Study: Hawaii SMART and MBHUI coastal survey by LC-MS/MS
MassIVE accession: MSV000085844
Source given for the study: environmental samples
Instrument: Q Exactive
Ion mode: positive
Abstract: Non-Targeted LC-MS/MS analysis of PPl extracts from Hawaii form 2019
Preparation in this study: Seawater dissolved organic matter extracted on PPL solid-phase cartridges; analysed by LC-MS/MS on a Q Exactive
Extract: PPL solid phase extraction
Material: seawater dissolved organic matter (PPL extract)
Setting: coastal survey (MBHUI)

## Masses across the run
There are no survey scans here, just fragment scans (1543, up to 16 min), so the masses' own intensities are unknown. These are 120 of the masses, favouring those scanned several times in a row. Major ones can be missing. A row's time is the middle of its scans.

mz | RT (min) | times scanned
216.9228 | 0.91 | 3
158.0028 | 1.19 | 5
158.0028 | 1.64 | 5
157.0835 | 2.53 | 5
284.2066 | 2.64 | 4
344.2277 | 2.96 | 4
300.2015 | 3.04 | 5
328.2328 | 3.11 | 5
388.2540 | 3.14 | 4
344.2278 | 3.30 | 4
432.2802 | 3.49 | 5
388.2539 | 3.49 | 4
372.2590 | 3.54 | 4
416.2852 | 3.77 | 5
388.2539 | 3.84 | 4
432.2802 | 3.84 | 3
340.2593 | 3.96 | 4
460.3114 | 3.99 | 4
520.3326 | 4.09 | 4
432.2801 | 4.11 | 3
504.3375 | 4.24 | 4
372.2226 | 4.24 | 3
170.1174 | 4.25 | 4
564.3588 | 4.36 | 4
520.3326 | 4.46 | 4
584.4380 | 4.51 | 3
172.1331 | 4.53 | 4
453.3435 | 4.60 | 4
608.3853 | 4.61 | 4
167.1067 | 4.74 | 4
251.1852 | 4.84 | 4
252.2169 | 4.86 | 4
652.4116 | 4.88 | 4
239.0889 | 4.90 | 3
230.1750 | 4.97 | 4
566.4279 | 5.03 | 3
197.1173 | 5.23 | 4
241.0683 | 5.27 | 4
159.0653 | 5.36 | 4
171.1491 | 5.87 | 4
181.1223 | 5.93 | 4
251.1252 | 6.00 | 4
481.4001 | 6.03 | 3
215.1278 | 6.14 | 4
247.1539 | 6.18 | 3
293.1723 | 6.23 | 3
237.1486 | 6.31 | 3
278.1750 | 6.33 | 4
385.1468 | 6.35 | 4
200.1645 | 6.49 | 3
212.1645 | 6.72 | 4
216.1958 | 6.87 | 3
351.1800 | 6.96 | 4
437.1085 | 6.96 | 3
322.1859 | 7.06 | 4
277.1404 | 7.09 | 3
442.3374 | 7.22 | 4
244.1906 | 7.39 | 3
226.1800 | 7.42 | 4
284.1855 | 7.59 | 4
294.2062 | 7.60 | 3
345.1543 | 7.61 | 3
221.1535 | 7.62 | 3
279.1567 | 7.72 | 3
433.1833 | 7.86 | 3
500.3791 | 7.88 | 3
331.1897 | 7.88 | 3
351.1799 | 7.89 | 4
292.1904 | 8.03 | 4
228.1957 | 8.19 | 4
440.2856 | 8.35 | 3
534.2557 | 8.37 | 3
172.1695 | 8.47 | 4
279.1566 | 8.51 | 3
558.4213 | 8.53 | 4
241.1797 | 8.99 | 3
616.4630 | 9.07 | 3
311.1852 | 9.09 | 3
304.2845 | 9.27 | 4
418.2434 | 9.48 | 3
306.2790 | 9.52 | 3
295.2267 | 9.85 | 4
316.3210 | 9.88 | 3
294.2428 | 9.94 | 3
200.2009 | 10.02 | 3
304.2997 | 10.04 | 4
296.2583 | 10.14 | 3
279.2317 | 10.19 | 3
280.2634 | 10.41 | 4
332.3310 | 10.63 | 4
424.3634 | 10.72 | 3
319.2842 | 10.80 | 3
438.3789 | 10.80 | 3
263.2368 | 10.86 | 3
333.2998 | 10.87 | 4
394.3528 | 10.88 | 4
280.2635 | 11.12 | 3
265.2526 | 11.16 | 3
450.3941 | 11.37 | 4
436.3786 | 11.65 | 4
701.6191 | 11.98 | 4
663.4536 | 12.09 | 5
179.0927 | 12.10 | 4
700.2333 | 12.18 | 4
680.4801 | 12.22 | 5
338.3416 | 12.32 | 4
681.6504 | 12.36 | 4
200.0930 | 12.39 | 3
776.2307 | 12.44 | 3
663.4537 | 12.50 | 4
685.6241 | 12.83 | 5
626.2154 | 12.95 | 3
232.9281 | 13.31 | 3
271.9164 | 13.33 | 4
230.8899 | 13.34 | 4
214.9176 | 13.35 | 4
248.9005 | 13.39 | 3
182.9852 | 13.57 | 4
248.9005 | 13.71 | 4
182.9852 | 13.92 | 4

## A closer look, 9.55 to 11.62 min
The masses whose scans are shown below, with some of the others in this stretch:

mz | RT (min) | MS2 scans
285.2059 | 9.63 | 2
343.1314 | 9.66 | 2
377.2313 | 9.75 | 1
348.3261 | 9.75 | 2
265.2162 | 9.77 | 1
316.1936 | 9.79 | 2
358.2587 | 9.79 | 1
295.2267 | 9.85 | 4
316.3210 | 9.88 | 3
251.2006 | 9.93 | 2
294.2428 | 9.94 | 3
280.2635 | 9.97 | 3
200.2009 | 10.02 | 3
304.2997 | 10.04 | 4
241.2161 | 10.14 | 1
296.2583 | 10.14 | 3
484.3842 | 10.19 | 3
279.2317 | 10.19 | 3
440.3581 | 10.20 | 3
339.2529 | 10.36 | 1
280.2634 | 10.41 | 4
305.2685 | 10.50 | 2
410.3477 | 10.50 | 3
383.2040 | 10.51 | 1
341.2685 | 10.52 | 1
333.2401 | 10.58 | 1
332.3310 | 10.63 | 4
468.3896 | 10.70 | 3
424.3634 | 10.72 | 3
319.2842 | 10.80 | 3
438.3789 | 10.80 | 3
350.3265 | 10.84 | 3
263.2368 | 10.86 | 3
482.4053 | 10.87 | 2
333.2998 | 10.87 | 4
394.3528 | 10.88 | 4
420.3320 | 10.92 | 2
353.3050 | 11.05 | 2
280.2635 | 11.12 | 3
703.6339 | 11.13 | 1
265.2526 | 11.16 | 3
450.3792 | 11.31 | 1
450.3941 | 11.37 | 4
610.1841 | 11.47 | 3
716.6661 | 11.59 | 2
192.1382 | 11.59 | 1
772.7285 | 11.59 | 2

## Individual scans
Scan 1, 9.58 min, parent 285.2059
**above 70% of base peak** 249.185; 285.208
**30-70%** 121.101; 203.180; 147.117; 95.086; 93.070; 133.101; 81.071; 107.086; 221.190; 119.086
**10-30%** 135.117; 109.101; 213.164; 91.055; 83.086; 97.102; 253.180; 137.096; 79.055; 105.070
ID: The ion is C16H29O4+.
Annotated peaks:
- 79.055 C6H7+
- 81.071 C6H9+
- 83.086 C6H11+
- 91.055 C7H7+
- 93.070 C7H9+
- 95.086 C7H11+
- 97.102 C7H13+
- 105.070 C8H9+
- 107.086 C8H11+
- 109.101 C8H13+
- 119.086 C9H11+
- 133.101 C10H13+
- 135.117 C10H15+
- 137.096 C9H13O+
- 147.117 C11H15+
- 203.180 C15H23+
- 213.164 C16H21+
- 221.190 C15H25O+
- 249.185 C16H25O2+
- 253.180 C15H25O3+
- 285.208 C16H29O4+ precursor

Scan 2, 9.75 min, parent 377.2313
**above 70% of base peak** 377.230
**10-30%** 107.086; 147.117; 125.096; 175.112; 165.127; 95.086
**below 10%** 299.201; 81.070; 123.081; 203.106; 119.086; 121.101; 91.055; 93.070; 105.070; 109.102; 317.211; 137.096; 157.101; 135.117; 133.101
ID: Precursor loses C2H4O2 to 317.211. Low-mass fragments fit 137.096 C9H13O+, 135.117 C10H15+, 133.101 C10H13+, 125.096 C8H13O+, 123.081 C8H11O+, 119.086 C9H11+, 109.102 C8H13+, 107.086 C8H11+, 105.070 C8H9+, 95.086 C7H11+, 93.070 C7H9+, 91.055 C7H7+, 81.070 C6H9+.

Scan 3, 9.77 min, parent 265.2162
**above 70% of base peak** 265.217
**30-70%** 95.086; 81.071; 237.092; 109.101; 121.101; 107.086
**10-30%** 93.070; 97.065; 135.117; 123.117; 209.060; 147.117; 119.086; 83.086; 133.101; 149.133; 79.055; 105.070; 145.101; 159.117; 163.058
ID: Tentatively the lipid FA 16:3 methyl ester (C17H28O2, [M+H]+).
Annotated peaks:
- 79.055 C6H7+
- 81.071 C6H9+
- 83.086 C6H11+
- 93.070 C7H9+
- 95.086 C7H11+
- 97.065 C6H9O+
- 105.070 C8H9+
- 107.086 C8H11+
- 109.101 C8H13+
- 119.086 C9H11+
- 123.117 C9H15+
- 133.101 C10H13+
- 135.117 C10H15+
- 145.101 C11H13+
- 147.117 C11H15+
- 149.133 C11H17+
- 265.217 C17H29O2+ precursor

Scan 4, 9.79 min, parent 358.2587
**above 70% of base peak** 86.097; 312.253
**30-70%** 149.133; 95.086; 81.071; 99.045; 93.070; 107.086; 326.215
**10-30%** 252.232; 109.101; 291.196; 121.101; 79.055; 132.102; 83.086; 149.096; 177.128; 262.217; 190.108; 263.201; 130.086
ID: Ion C19H36NO5+, likely [M+H]+ of C19H35NO5; structure open.
Annotated peaks:
- 79.055 C6H7+
- 81.071 C6H9+
- 83.086 C6H11+
- 86.097 C5H12N+
- 93.070 C7H9+
- 95.086 C7H11+
- 99.045 C5H7O2+
- 107.086 C8H11+
- 109.101 C8H13+
- 130.086 C6H12NO2+
- 132.102 C6H14NO2+
- 149.096 C10H13O+
- 149.133 C11H17+
- 177.128 C12H17O+
- 190.108 C8H16NO4+
- 252.232 C16H30NO+
- 262.217 C17H28NO+
- 291.196 C18H27O3+

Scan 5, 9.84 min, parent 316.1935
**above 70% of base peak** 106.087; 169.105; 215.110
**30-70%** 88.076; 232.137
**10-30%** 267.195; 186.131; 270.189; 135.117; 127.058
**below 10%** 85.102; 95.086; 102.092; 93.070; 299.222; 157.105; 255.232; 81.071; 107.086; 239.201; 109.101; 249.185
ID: Ion C16H30NO3S+, likely [M+H]+ of C16H29NO3S; structure open. A better scan would help confirm this.
Annotated peaks:
- 81.071 C6H9+
- 85.102 C6H13+
- 88.076 C4H10NO+
- 93.070 C7H9+
- 95.086 C7H11+
- 102.092 C5H12NO+
- 106.087 C4H12NO2+
- 107.086 C8H11+
- 109.101 C8H13+
- 127.058 C7H11S+
- 135.117 C10H15+
- 157.105 C9H17S+
- 169.105 C10H17S+
- 186.131 C10H20NS+
- 215.110 C11H19O2S+
- 232.137 C11H22NO2S+
- 239.201 C15H27O2+
- 267.195 C16H27O3+
- 270.189 C15H28NOS+

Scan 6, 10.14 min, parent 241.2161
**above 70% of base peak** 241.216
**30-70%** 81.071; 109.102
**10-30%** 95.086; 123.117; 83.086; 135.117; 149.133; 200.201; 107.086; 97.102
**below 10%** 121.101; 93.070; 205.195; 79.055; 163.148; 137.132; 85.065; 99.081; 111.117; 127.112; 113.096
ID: Ion C15H29O2+, likely [M+H]+ of C15H28O2; structure open.
Annotated peaks:
- 79.055 C6H7+
- 81.071 C6H9+
- 83.086 C6H11+
- 85.065 C5H9O+
- 93.070 C7H9+
- 95.086 C7H11+
- 97.102 C7H13+
- 99.081 C6H11O+
- 107.086 C8H11+
- 109.102 C8H13+
- 111.117 C8H15+
- 113.096 C7H13O+
- 123.117 C9H15+
- 127.112 C8H15O+
- 137.132 C10H17+
- 163.148 C12H19+
- 205.195 C15H25+
- 241.216 C15H29O2+ precursor

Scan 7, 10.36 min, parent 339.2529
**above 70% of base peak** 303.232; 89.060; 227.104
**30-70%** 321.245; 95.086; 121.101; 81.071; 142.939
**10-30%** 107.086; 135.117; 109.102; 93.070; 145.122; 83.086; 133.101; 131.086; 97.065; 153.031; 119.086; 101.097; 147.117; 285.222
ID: Ion C20H35O4+, likely [M+H]+ of C20H34O4; structure open.
Annotated peaks:
- 81.071 C6H9+
- 83.086 C6H11+
- 93.070 C7H9+
- 95.086 C7H11+
- 97.065 C6H9O+
- 101.097 C6H13O+
- 107.086 C8H11+
- 109.102 C8H13+
- 119.086 C9H11+
- 131.086 C10H11+
- 133.101 C10H13+
- 135.117 C10H15+
- 145.122 C8H17O2+
- 147.117 C11H15+
- 285.222 C20H29O+
- 303.232 C20H31O2+

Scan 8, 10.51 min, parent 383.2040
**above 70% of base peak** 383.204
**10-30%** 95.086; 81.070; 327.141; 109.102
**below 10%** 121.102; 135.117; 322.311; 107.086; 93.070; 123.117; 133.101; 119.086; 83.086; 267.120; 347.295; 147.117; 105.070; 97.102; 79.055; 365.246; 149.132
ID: Low-mass fragments fit 147.117 C11H15+, 133.101 C10H13+, 123.117 C9H15+, 119.086 C9H11+, 109.102 C8H13+, 107.086 C8H11+, 105.070 C8H9+, 97.102 C7H13+, 95.086 C7H11+, 93.070 C7H9+, 83.086 C6H11+, 81.070 C6H9+, 79.055 C6H7+.

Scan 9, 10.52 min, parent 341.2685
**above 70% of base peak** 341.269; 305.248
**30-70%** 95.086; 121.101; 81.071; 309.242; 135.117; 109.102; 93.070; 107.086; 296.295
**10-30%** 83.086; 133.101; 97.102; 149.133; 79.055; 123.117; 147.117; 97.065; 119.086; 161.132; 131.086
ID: The ion is C20H37O4+.
Annotated peaks:
- 79.055 C6H7+
- 81.071 C6H9+
- 83.086 C6H11+
- 93.070 C7H9+
- 95.086 C7H11+
- 97.065 C6H9O+
- 97.102 C7H13+
- 107.086 C8H11+
- 109.102 C8H13+
- 119.086 C9H11+
- 123.117 C9H15+
- 131.086 C10H11+
- 133.101 C10H13+
- 135.117 C10H15+
- 147.117 C11H15+
- 149.133 C11H17+
- 161.132 C12H17+
- 341.269 C20H37O4+ precursor

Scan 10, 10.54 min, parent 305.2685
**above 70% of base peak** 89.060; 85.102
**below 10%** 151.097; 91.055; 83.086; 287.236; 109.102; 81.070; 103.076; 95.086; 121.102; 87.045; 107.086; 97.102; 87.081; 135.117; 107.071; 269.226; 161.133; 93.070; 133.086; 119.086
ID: [M+H]+ of C17H36O4; a weak lead is 2-[2-(2-undecoxyethoxy)ethoxy]ethanol, CCCCCCCCCCCOCCOCCOCCO or something close to it.
Annotated peaks:
- 81.070 C6H9+
- 83.086 C6H11+
- 85.102 C6H13+
- 87.045 C4H7O2+
- 87.081 C5H11O+
- 91.055 C7H7+
- 93.070 C7H9+
- 95.086 C7H11+
- 97.102 C7H13+
- 103.076 C5H11O2+
- 107.071 C4H11O3+
- 107.086 C8H11+
- 109.102 C8H13+
- 119.086 C9H11+
- 135.117 C10H15+
- 151.097 C6H15O4+
- 161.133 C12H17+

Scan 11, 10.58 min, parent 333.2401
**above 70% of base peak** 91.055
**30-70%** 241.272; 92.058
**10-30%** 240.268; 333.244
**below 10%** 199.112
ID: Ion formula probably C19H34NaO3+.

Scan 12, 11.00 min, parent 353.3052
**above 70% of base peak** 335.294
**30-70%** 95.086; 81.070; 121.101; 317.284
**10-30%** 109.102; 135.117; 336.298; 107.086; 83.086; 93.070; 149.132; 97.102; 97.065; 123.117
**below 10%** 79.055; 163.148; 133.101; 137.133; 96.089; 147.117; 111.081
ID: The ion is C22H41O3+.
Annotated peaks:
- 79.055 C6H7+
- 81.070 C6H9+
- 83.086 C6H11+
- 93.070 C7H9+
- 95.086 C7H11+
- 97.065 C6H9O+
- 97.102 C7H13+
- 107.086 C8H11+
- 109.102 C8H13+
- 111.081 C7H11O+
- 123.117 C9H15+
- 133.101 C10H13+
- 135.117 C10H15+
- 137.133 C10H17+
- 147.117 C11H15+
- 149.132 C11H17+
- 163.148 C12H19+
- 317.284 C22H37O+

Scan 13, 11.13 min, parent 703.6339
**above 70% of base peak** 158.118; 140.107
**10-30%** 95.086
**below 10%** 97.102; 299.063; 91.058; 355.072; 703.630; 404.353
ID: Formula candidates: C44H83N2O4+ 0.68. Top candidate: [M+H]+ of C44H82N2O4. If C44H83N2O4+: assigned ions: 404.353 C26H46NO2+, 158.118 C8H16NO2+, 140.107 C8H14NO+, 97.102 C7H13+, 95.086 C7H11+.

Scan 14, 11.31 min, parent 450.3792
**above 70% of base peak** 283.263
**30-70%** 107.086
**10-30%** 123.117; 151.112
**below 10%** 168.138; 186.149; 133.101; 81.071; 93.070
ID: Ion C24H52NO6+, likely [M+NH4]+ of C24H48O6; structure open. Much of the strong signal is not assigned to this ion.

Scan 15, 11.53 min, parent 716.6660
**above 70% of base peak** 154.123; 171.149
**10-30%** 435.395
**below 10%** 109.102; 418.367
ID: Low-mass fragments fit 154.123 C9H16NO+, 109.102 C8H13+.

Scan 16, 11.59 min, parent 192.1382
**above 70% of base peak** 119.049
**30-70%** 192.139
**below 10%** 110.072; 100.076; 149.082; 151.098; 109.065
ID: The ion is C12H18NO+. A better scan would help confirm this.
Annotated peaks:
- 100.076 C5H10NO+
- 109.065 C7H9O+
- 119.049 C8H7O+
- 192.139 C12H18NO+ precursor

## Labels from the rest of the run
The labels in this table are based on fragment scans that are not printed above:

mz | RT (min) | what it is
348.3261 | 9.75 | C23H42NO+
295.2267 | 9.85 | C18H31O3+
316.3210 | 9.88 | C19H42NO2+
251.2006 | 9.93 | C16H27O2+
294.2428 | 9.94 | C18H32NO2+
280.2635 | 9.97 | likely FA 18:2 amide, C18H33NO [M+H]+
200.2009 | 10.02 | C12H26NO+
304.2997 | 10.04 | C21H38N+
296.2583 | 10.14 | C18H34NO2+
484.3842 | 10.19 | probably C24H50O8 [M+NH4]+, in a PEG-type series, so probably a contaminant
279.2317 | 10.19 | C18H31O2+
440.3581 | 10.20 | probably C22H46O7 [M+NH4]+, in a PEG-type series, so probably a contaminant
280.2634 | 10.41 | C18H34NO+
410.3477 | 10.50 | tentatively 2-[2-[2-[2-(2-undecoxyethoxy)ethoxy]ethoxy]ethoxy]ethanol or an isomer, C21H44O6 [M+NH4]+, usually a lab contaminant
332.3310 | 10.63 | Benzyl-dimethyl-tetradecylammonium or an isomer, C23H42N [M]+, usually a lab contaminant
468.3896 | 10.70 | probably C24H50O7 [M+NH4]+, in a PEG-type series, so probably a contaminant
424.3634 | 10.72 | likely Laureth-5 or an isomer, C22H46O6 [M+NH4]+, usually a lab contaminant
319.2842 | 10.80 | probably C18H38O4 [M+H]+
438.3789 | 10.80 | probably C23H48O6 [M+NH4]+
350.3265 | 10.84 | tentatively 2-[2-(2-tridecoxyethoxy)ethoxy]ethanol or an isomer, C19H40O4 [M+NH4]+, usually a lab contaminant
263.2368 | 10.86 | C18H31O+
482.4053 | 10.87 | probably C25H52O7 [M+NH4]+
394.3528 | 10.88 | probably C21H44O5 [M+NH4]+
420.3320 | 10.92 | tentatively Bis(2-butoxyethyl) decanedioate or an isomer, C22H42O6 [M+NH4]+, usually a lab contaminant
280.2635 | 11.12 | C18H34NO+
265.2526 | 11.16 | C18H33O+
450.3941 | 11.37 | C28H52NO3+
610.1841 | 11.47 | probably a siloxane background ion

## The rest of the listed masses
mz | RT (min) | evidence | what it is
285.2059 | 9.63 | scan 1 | C16H29O4+
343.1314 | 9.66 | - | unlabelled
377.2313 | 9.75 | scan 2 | unlabelled
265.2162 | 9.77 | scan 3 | tentatively FA 16:3 methyl ester, C17H28O2 [M+H]+
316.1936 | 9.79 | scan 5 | probably C16H29NO3S [M+H]+
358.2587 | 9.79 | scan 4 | probably C19H35NO5 [M+H]+
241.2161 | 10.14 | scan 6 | probably C15H28O2 [M+H]+
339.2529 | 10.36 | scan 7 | probably C20H34O4 [M+H]+
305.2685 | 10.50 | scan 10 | tentatively 2-[2-(2-undecoxyethoxy)ethoxy]ethanol or an isomer, C17H36O4 [M+H]+, usually a lab contaminant
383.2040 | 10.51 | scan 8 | unlabelled
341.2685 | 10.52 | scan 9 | C20H37O4+
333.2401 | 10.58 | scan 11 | tentatively C19H34NaO3+
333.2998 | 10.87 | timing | probably [M+H]+ of the molecule that gives 350.3265 (tentatively 2-[2-(2-tridecoxyethoxy)ethoxy]ethanol or an isomer), usually a lab contaminant
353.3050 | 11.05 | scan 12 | C22H41O3+
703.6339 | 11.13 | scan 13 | unlabelled
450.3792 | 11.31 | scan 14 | probably C24H48O6 [M+NH4]+ (the spectrum may be mixed)
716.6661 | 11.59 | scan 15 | unlabelled
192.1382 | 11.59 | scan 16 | probably C12H18NO+
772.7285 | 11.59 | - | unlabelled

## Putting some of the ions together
- At 10.84 min, 2 masses probably come from one molecule, tentatively 2-[2-(2-tridecoxyethoxy)ethoxy]ethanol or an isomer (C19H40O4), usually a lab contaminant: 350.3265 [M+NH4]+ and 333.2998 [M+H]+.